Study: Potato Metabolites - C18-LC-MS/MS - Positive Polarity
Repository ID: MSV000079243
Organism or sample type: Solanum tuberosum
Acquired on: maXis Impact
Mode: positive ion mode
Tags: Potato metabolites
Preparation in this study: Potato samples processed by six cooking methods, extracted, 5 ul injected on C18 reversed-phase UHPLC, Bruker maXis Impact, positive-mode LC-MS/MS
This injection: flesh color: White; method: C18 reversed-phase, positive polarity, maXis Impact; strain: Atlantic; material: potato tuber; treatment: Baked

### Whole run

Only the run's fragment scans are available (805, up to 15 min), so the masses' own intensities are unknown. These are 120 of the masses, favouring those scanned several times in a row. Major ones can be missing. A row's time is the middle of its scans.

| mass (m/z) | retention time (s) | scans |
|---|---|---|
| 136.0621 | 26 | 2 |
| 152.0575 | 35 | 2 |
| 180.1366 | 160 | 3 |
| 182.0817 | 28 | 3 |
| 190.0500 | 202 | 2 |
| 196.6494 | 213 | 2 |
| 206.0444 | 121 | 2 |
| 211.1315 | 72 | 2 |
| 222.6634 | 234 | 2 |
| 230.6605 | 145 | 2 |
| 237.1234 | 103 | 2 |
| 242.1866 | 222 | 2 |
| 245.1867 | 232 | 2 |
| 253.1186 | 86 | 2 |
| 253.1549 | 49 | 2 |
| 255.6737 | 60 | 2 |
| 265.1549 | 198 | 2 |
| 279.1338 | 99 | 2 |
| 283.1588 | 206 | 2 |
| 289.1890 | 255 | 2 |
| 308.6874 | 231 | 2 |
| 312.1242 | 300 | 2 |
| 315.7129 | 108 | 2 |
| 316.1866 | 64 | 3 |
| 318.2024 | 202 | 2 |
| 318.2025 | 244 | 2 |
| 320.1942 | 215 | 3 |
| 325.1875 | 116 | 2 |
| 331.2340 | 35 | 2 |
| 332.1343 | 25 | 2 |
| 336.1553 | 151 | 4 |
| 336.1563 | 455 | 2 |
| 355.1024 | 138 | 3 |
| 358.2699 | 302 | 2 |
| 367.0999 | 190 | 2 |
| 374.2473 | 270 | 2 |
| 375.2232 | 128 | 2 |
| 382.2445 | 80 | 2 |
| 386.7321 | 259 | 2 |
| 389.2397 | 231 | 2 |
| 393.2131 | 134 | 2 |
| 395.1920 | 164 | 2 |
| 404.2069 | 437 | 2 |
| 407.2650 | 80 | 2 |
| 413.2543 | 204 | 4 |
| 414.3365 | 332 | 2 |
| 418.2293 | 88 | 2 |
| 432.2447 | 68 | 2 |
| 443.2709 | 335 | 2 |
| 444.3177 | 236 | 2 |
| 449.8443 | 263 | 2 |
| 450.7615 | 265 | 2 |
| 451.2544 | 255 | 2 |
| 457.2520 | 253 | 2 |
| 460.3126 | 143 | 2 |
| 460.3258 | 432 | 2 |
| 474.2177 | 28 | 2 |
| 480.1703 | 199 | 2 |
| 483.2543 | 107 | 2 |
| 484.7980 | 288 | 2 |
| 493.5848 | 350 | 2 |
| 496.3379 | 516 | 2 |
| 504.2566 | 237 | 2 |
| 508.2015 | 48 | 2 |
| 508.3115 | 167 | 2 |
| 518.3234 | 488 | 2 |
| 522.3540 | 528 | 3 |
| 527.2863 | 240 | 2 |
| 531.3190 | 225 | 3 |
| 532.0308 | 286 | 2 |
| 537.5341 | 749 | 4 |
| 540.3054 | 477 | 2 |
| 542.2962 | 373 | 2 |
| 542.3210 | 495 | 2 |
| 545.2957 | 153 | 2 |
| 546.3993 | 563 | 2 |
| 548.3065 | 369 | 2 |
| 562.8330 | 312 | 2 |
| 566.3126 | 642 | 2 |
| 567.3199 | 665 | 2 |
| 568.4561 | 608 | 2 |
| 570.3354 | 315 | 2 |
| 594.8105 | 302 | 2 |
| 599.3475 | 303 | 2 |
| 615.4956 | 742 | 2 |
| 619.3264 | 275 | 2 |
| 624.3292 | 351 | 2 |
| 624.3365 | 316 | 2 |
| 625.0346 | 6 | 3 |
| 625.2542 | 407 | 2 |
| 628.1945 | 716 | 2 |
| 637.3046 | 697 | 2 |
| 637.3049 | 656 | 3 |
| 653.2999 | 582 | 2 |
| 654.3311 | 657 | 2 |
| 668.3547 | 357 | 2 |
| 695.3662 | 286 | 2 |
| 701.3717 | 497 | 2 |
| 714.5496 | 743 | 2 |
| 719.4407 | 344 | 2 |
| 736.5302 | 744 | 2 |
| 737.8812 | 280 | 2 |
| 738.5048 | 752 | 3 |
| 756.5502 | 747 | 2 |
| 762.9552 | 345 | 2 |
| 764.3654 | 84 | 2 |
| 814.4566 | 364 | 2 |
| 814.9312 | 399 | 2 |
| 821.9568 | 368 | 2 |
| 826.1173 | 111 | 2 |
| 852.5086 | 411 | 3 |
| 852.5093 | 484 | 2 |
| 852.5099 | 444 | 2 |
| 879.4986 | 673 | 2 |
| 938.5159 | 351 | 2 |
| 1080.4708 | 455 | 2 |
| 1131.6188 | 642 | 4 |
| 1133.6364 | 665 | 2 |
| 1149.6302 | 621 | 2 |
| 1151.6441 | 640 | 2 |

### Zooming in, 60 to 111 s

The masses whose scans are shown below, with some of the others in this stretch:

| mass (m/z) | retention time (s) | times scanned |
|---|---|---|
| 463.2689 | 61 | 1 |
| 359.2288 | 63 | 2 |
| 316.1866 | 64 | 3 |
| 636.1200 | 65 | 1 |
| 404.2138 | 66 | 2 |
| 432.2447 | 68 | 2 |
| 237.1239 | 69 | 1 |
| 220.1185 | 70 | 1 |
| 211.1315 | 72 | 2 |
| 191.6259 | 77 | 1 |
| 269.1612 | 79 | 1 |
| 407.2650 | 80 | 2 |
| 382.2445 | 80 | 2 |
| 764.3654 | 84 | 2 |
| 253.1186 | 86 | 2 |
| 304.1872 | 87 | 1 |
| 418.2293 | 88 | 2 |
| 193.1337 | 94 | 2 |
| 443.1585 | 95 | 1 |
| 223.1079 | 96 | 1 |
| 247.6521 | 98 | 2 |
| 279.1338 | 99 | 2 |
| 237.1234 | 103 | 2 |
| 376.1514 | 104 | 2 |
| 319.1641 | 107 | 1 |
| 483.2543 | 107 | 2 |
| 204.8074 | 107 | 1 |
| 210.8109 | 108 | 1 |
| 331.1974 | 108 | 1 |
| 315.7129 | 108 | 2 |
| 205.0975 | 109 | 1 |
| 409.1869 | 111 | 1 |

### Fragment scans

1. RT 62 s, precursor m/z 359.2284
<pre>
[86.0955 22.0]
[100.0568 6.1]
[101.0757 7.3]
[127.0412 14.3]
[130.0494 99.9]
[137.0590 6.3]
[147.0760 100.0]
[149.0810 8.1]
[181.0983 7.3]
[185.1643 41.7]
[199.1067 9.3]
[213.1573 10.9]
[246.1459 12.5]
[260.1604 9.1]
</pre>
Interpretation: Best ion formula, uncertain: C16H31N4O5+.
Assigned peaks: 260.1604 C11H22N3O4+ | 246.1459 C10H20N3O4+ | 199.1067 C9H15N2O3+ | 185.1643 C10H21N2O+ | 181.0983 C9H13N2O2+ | 147.0760 C5H11N2O3+ | 137.0590 C8H9O2+ | 130.0494 C5H8NO3+ | 86.0955 C5H12N+
Structure candidates for C16H30N4O5 [M+H]+, most likely first: Leu-Val-Gln, CC(C)CC(N)C(=O)NC(C(=O)NC(CCC(N)=O)C(=O)O)C(C)C: 0.15 | Val-Leu-Gln, CC(C)CC(NC(=O)C(N)C(C)C)C(=O)NC(CCC(N)=O)C(=O)O: 0.10 | Val-Ile-Gln, CCC(C)C(NC(=O)C(N)C(C)C)C(=O)NC(CCC(N)=O)C(=O)O: 0.08 | Ile-Val-Gln, CCC(C)C(N)C(=O)NC(C(=O)NC(CCC(N)=O)C(=O)O)C(C)C: 0.06 | something else: 0.61

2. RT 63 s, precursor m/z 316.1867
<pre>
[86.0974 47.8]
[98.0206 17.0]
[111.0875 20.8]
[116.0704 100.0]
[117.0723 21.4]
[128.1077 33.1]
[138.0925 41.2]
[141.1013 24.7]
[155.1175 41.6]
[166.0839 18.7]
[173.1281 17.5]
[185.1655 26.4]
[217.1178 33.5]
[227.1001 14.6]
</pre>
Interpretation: Best ion formula, uncertain: C14H26N3O5+.
Assigned peaks: 217.1178 C9H17N2O4+ | 185.1655 C10H21N2O+ | 173.1281 C8H17N2O2+ | 155.1175 C8H15N2O+ | 141.1013 C7H13N2O+ | 138.0925 C8H12NO+ | 128.1077 C7H14NO+ | 116.0704 C5H10NO2+ | 86.0974 C5H12N+
Structure candidates for C14H25N3O5 [M+H]+, most likely first: Ser-Ile-Pro, CCC(C)C(NC(=O)C(N)CO)C(=O)N1CCCC1C(=O)O: 0.14 | Ser-Leu-Pro, CC(C)CC(NC(=O)C(N)CO)C(=O)N1CCCC1C(=O)O: 0.09 | Leu-Ser-Pro, CC(C)CC(N)C(=O)NC(CO)C(=O)N1CCCC1C(=O)O: 0.08 | Thr-Val-Pro, CC(C)C(NC(=O)C(N)C(C)O)C(=O)N1CCCC1C(=O)O: 0.06 | something else: 0.63

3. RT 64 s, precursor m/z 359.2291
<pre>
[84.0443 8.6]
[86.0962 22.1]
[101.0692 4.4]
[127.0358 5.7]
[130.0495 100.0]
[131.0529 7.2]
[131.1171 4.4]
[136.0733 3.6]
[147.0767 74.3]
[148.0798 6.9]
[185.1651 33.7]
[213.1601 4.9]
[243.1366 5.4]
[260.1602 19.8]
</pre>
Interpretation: Tentatively Val-Ile-Gln, CCC(C)C(NC(=O)C(N)C(C)C)C(=O)NC(CCC(N)=O)C(=O)O or a related isomer (C16H30N4O5, [M+H]+). Likely class: Polypeptides.
Assigned peaks: 260.1602 C11H22N3O4+ | 213.1601 C11H21N2O2+ | 185.1651 C10H21N2O+ | 147.0767 C5H11N2O3+ | 131.1171 C6H15N2O+ | 130.0495 C5H8NO3+ | 86.0962 C5H12N+ | 84.0443 C4H6NO+

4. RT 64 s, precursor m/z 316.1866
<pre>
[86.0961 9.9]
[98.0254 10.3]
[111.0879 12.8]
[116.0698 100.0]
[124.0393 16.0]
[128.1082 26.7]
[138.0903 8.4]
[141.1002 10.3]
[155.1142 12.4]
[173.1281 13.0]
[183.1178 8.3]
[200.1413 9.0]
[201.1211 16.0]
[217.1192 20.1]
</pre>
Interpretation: Ion C14H26N3O5+, likely [M+H]+ of C14H25N3O5; structure open.
Assigned peaks: 217.1192 C9H17N2O4+ | 173.1281 C8H17N2O2+ | 138.0903 C8H12NO+ | 128.1082 C7H14NO+ | 124.0393 C6H6NO2+ | 116.0698 C5H10NO2+ | 86.0961 C5H12N+
Structure candidates for C14H25N3O5 [M+H]+, most likely first: Ser-Leu-Pro, CC(C)CC(NC(=O)C(N)CO)C(=O)N1CCCC1C(=O)O: 0.14 | Ser-Ile-Pro, CCC(C)C(NC(=O)C(N)CO)C(=O)N1CCCC1C(=O)O: 0.14 | Thr-Val-Pro, CC(C)C(NC(=O)C(N)C(C)O)C(=O)N1CCCC1C(=O)O: 0.13 | Val-Thr-Pro, CC(C)C(N)C(=O)NC(C(=O)N1CCCC1C(=O)O)C(C)O: 0.12 | Leu-Ser-Pro, CC(C)CC(N)C(=O)NC(CO)C(=O)N1CCCC1C(=O)O: 0.08 | something else: 0.39

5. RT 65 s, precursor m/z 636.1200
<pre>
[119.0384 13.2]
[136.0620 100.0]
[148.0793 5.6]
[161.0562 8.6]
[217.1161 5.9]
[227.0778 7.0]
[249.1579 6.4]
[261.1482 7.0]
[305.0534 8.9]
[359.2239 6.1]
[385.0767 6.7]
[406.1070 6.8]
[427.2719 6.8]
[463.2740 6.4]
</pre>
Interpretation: Best ion formula, uncertain: C20H28N7O13P2+.
Assigned peaks: 136.0620 C5H6N5+
Structure candidates for C20H27N7O13P2 [M+H]+, most likely first: Cc1cn(C2CC(O)C(COP(=O)(O)OC3CC(n4cnc5c(N)ncnc54)OC3COP(=O)(O)O)O2)c(=O)[nH]c1=O: 0.39 | something else: 0.61

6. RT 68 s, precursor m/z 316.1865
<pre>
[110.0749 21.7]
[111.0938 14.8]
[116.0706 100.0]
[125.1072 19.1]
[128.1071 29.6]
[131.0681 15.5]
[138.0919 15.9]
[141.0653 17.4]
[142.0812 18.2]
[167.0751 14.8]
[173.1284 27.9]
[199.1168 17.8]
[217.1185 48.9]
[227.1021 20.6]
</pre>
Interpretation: Best ion formula, uncertain: C14H26N3O5+.
Assigned peaks: 227.1021 C10H15N2O4+ | 217.1185 C9H17N2O4+ | 173.1284 C8H17N2O2+ | 141.0653 C6H9N2O2+ | 138.0919 C8H12NO+ | 128.1071 C7H14NO+ | 125.1072 C7H13N2+ | 116.0706 C5H10NO2+
Structure candidates for C14H25N3O5 [M+H]+, most likely first: Thr-Val-Pro, CC(C)C(NC(=O)C(N)C(C)O)C(=O)N1CCCC1C(=O)O: 0.15 | Leu-Ser-Pro, CC(C)CC(N)C(=O)NC(CO)C(=O)N1CCCC1C(=O)O: 0.07 | Ser-Ile-Pro, CCC(C)C(NC(=O)C(N)CO)C(=O)N1CCCC1C(=O)O: 0.07 | Ser-Leu-Pro, CC(C)CC(NC(=O)C(N)CO)C(=O)N1CCCC1C(=O)O: 0.07 | Val-Thr-Pro, CC(C)C(N)C(=O)NC(C(=O)N1CCCC1C(=O)O)C(C)O: 0.03 | something else: 0.61

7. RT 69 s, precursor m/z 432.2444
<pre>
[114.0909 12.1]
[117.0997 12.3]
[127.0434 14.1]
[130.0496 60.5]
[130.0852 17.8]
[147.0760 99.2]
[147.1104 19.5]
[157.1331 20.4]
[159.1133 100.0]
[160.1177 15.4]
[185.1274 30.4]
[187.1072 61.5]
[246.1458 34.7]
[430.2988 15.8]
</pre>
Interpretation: Ion C18H34N5O7+, likely [M+H]+ of C18H33N5O7; structure open. A better scan would help confirm this.
Assigned peaks: 246.1458 C10H20N3O4+ | 187.1072 C8H15N2O3+ | 159.1133 C7H15N2O2+ | 157.1331 C8H17N2O+ | 147.0760 C5H11N2O3+ | 130.0496 C5H8NO3+ | 114.0909 C6H12NO+
Structure candidates for C18H33N5O7 [M+H]+, most likely first: CC(C)C(NC(=O)C(N)CO)C(=O)NC(C(=O)NC(CCC(N)=O)C(=O)O)C(C)C (in silico): 0.15 | something else: 0.85

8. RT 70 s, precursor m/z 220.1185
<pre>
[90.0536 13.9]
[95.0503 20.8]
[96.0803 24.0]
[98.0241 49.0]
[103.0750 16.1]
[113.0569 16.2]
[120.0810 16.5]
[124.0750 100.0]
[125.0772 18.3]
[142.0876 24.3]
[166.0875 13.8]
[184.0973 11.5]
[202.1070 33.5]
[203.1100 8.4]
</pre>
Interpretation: [M+H]+ of C9H17NO5, probably pantothenic acid, CC(C)(CO)C(O)C(=O)NCCC(=O)O.
Assigned peaks: 202.1070 C9H16NO4+ | 184.0973 C9H14NO3+ | 166.0875 C9H12NO2+ | 142.0876 C7H12NO2+ | 124.0750 C7H10NO+ | 103.0750 C5H11O2+ | 98.0241 C4H4NO2+ | 96.0803 C6H10N+ | 95.0503 C6H7O+ | 90.0536 C3H8NO2+
Structure candidates for C9H17NO5 [M+H]+, most likely first: pantothenic acid, CC(C)(CO)C(O)C(=O)NCCC(=O)O: 0.89 | something else: 0.11

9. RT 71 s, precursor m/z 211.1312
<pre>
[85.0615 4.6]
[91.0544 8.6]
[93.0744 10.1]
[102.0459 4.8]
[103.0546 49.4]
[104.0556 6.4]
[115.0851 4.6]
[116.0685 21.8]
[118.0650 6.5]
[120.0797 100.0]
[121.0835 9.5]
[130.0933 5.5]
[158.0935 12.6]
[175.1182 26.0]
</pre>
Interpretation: Low-mass fragments fit 91.0544 C7H7+. No confident formula. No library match.

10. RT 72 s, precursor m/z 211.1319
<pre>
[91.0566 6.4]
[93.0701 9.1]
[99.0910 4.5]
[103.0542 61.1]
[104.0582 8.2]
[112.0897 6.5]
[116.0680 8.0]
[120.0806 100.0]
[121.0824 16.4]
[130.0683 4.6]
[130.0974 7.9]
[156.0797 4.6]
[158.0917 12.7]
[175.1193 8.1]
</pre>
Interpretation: Low-mass fragments fit 93.0701 C7H9+. No confident formula. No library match.

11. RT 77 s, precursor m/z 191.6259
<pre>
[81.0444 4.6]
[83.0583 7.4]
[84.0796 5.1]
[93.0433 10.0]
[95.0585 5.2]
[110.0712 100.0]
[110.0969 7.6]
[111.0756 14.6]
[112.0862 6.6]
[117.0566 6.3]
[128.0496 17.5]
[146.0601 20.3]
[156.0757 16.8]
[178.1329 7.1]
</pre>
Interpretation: No confident formula. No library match.

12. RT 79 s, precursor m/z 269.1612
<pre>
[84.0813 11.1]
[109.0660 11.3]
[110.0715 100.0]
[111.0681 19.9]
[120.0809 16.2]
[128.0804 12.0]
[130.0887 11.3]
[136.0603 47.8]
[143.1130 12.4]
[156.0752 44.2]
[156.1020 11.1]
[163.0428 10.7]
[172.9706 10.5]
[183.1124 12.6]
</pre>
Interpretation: Low-mass fragments fit 84.0813 C5H10N+. No confident formula. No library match.

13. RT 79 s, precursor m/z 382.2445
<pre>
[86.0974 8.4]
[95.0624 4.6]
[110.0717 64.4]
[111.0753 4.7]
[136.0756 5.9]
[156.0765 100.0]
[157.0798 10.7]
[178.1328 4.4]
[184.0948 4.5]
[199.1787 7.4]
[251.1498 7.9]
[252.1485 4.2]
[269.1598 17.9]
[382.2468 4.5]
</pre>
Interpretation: Tentatively CCC(C)C(NC(=O)C(N)CC(C)C)C(=O)NC(Cc1cnc[nH]1)C(=O)O or a related isomer (C18H31N5O4, [M+H]+).
Assigned peaks: 382.2468 C18H32N5O4+ precursor | 269.1598 C12H21N4O3+ | 252.1485 C16H18N3+ | 251.1498 C12H19N4O2+ | 178.1328 C10H16N3+ | 156.0765 C6H10N3O2+ | 136.0756 C8H10NO+ | 110.0717 C5H8N3+ | 86.0974 C5H12N+

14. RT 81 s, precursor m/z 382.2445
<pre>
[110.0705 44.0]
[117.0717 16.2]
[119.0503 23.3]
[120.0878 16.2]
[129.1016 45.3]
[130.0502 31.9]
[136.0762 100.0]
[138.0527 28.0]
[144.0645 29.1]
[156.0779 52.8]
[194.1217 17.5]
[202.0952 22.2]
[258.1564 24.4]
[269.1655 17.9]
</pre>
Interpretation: Tentatively CCC(C)C(NC(=O)C(N)CC(C)C)C(=O)NC(Cc1cnc[nH]1)C(=O)O or a related isomer (C18H31N5O4, [M+H]+). A better scan would help confirm this.
Assigned peaks: 269.1655 C17H21N2O+ | 258.1564 C10H20N5O3+ | 144.0645 C6H10NO3+ | 136.0762 C8H10NO+ | 130.0502 C5H8NO3+ | 119.0503 C8H7O+ | 110.0705 C5H8N3+

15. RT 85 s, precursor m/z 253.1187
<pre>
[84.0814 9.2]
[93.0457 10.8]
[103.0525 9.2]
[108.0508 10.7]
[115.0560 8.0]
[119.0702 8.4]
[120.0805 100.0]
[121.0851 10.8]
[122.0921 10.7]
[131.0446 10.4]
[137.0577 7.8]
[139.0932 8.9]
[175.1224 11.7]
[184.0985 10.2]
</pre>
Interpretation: Ion C12H17N2O4+, likely [M+H]+ of C12H16N2O4; structure open. Likely class: Carboxylic acids and derivatives.
Assigned peaks: 184.0985 C9H14NO3+ | 175.1224 C11H15N2+ | 131.0446 C4H7N2O3+ | 119.0702 C5H11O3+ | 93.0457 C5H5N2+ | 84.0814 C5H10N+

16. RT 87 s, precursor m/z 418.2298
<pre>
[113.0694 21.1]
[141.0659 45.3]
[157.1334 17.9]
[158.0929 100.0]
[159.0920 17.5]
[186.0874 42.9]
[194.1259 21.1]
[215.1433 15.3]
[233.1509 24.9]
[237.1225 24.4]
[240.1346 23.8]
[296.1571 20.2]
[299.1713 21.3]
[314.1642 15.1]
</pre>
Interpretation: No confident formula. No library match.

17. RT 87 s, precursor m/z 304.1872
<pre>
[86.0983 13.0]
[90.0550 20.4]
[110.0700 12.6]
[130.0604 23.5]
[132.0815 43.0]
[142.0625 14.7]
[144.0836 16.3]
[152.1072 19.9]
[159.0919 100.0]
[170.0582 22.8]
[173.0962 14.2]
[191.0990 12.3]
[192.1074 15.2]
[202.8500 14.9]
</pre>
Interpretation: Low-mass fragments fit 132.0815 C9H10N+, 90.0550 C3H8NO2+. Tentative formulas, best first: C13H26N3O5+, score 0.16. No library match.

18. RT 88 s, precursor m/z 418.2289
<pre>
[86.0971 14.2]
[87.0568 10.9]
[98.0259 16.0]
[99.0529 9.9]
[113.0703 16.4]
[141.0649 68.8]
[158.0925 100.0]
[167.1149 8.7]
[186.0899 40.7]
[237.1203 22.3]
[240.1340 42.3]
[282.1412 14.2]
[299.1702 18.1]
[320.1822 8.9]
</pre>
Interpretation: Low-mass fragments fit 87.0568 C3H7N2O+, 86.0971 C5H12N+. No confident formula. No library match.

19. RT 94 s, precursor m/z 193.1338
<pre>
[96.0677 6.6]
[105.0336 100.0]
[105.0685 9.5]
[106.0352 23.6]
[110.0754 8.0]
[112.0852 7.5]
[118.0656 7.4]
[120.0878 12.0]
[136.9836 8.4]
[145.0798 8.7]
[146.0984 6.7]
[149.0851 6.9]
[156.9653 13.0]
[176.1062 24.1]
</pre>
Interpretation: Ion C11H17N2O+, likely [M+H]+ of C11H16N2O; structure open.
Assigned peaks: 176.1062 C11H14NO+ | 118.0656 C8H8N+ | 105.0685 C8H9+ | 105.0336 C7H5O+
Structure candidates for C11H16N2O [M+H]+, most likely first: Aminobutyl benzamide, NCCCCNC(=O)c1ccccc1: 0.13 | something else: 0.87

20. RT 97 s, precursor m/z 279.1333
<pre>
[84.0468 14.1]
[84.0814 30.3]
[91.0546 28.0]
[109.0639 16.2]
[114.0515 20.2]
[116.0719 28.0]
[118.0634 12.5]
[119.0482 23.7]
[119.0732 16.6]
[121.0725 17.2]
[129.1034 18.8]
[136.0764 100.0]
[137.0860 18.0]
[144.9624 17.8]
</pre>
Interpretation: Low-mass fragments fit 116.0719 C5H10NO2+, 91.0546 C7H7+, 84.0814 C5H10N+. Often a marker: 91.0546 (benzyl or tropylium), 84.0814 (lysine or pipecolate immonium); isomers are possible. Tentative formulas, best first: C14H19N2O4+, score 0.47. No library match.

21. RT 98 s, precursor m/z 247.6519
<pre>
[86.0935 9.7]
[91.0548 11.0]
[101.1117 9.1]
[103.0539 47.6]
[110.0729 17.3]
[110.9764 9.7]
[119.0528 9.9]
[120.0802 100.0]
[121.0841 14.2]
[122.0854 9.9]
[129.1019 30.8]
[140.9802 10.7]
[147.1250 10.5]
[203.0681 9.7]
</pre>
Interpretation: No confident formula. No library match.

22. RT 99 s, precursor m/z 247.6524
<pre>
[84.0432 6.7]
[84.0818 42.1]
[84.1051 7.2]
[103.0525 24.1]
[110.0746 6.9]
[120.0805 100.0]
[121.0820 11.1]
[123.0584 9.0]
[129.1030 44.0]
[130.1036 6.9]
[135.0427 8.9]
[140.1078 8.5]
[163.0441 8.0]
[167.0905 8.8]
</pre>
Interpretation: No confident formula. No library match.

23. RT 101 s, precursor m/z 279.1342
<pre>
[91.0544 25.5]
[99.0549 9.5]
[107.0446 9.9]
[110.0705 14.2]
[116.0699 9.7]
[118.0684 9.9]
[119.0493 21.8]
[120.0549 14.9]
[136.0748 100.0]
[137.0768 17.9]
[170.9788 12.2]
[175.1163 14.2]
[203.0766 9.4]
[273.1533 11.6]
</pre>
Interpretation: Low-mass fragments fit 116.0699 C5H10NO2+, 91.0544 C7H7+. Often a marker: 91.0544 (benzyl or tropylium); isomers are possible. No confident formula. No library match.

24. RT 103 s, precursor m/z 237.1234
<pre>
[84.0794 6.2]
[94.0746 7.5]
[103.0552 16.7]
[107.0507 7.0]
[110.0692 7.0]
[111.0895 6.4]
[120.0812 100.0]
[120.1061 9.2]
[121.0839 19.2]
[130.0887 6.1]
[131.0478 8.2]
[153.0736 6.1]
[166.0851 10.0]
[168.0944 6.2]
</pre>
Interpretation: Ion C12H17N2O3+, likely [M+H]+ of C12H16N2O3; structure open.
Assigned peaks: 166.0851 C9H12NO2+ | 131.0478 C9H7O+ | 103.0552 C8H7+ | 84.0794 C5H10N+
Structure candidates for C12H16N2O3 [M+H]+, most likely first: beta-Ala-Phe, NCCC(=O)NC(Cc1ccccc1)C(=O)O: 0.21 | Ala-phe, CC(N)C(=O)NC(Cc1ccccc1)C(=O)O: 0.06 | something else: 0.73

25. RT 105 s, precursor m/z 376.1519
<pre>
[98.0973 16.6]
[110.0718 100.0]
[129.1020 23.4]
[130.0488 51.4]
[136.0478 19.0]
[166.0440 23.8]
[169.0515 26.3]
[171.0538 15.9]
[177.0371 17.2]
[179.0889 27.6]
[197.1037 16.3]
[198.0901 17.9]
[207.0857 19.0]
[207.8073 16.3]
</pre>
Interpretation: Low-mass fragments fit 98.0973 C6H12N+. No confident formula. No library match.

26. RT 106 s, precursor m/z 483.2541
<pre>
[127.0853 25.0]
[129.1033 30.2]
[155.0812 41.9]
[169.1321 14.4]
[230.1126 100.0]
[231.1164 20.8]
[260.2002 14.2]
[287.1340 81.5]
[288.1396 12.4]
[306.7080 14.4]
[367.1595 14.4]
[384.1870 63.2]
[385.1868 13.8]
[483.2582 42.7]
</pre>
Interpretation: No confident formula. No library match.

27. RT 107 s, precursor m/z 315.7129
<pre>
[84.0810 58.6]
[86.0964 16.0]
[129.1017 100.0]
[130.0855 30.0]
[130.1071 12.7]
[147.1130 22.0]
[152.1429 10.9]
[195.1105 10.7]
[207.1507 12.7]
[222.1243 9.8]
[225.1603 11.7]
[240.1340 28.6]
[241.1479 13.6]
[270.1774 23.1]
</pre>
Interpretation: Low-mass fragments fit 86.0964 C5H12N+, 84.0810 C5H10N+. Often a marker: 86.0964 (leucine or isoleucine immonium), 84.0810 (lysine or pipecolate immonium); isomers are possible. No confident formula. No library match.

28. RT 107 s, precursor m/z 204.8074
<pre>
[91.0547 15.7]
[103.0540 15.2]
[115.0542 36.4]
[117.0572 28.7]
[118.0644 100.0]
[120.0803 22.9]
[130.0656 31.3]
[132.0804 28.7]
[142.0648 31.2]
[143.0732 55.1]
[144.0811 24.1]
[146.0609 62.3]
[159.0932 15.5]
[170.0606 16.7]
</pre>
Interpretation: No confident formula. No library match.

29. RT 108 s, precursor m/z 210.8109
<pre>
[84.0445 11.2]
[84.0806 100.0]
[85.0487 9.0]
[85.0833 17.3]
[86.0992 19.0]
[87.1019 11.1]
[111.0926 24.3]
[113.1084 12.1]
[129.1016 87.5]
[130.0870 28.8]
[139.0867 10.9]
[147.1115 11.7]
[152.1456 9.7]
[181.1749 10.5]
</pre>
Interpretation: No confident formula. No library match.

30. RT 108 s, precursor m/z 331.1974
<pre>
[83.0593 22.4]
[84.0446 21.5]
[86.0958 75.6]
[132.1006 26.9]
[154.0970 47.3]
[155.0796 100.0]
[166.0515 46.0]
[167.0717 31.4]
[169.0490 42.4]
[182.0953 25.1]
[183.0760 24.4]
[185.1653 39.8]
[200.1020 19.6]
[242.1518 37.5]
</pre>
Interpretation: Low-mass fragments fit 86.0958 C5H12N+, 84.0446 C4H6NO+. Often a marker: 86.0958 (leucine or isoleucine immonium), 84.0446 (glutamate or glutamine fragment); isomers are possible. No confident formula. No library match.

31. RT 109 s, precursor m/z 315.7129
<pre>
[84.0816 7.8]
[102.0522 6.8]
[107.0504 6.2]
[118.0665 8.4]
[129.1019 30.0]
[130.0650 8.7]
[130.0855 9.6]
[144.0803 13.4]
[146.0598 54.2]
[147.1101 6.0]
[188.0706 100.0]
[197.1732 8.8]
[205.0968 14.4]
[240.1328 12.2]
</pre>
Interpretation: Low-mass fragments fit 84.0816 C5H10N+. No confident formula. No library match.

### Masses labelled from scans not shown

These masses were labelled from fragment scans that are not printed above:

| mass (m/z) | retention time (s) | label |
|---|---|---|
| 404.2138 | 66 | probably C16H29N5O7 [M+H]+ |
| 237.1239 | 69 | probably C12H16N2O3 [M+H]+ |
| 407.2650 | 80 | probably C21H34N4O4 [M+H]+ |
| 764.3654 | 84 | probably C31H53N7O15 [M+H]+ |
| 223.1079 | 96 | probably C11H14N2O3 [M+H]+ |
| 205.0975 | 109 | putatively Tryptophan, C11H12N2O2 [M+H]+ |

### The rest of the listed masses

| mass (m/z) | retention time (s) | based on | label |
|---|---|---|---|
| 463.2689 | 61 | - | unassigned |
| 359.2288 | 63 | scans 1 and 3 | tentatively Val-Ile-Gln or an isomer, C16H30N4O5 [M+H]+ |
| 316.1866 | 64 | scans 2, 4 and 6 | probably C14H25N3O5 [M+H]+ |
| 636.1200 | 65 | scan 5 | tentatively C20H28N7O13P2+ |
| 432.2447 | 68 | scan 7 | probably C18H33N5O7 [M+H]+ |
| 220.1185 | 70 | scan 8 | likely pantothenic acid, C9H17NO5 [M+H]+ |
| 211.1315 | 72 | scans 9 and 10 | unassigned |
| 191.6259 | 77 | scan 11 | unassigned |
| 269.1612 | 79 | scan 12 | unassigned |
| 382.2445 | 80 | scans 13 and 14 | tentatively CCC(C)C(NC(=O)C(N)CC(C)C)C(=O)NC(Cc1cnc[nH]1)C(=O)O or an isomer, C18H31N5O4 [M+H]+ |
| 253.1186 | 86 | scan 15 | probably C12H16N2O4 [M+H]+ |
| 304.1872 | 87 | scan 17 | unassigned |
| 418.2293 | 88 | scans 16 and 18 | unassigned |
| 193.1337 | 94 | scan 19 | probably C11H16N2O [M+H]+ |
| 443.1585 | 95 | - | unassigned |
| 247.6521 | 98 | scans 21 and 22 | unassigned |
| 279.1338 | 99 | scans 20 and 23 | unassigned |
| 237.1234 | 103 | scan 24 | probably C12H16N2O3 [M+H]+ |
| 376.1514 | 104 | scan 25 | unassigned |
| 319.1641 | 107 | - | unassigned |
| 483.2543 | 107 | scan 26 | unassigned |
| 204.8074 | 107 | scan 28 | unassigned |
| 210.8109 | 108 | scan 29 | unassigned |
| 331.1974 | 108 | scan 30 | unassigned |
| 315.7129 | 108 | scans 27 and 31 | unassigned |
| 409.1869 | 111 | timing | probably [2M+H]+ of the molecule that gives 205.0975 (putatively Tryptophan) |

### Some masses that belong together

- At 109 s, 2 masses probably come from one molecule, putatively Tryptophan (C11H12N2O2): 205.0975 [M+H]+ and 409.1869 [2M+H]+.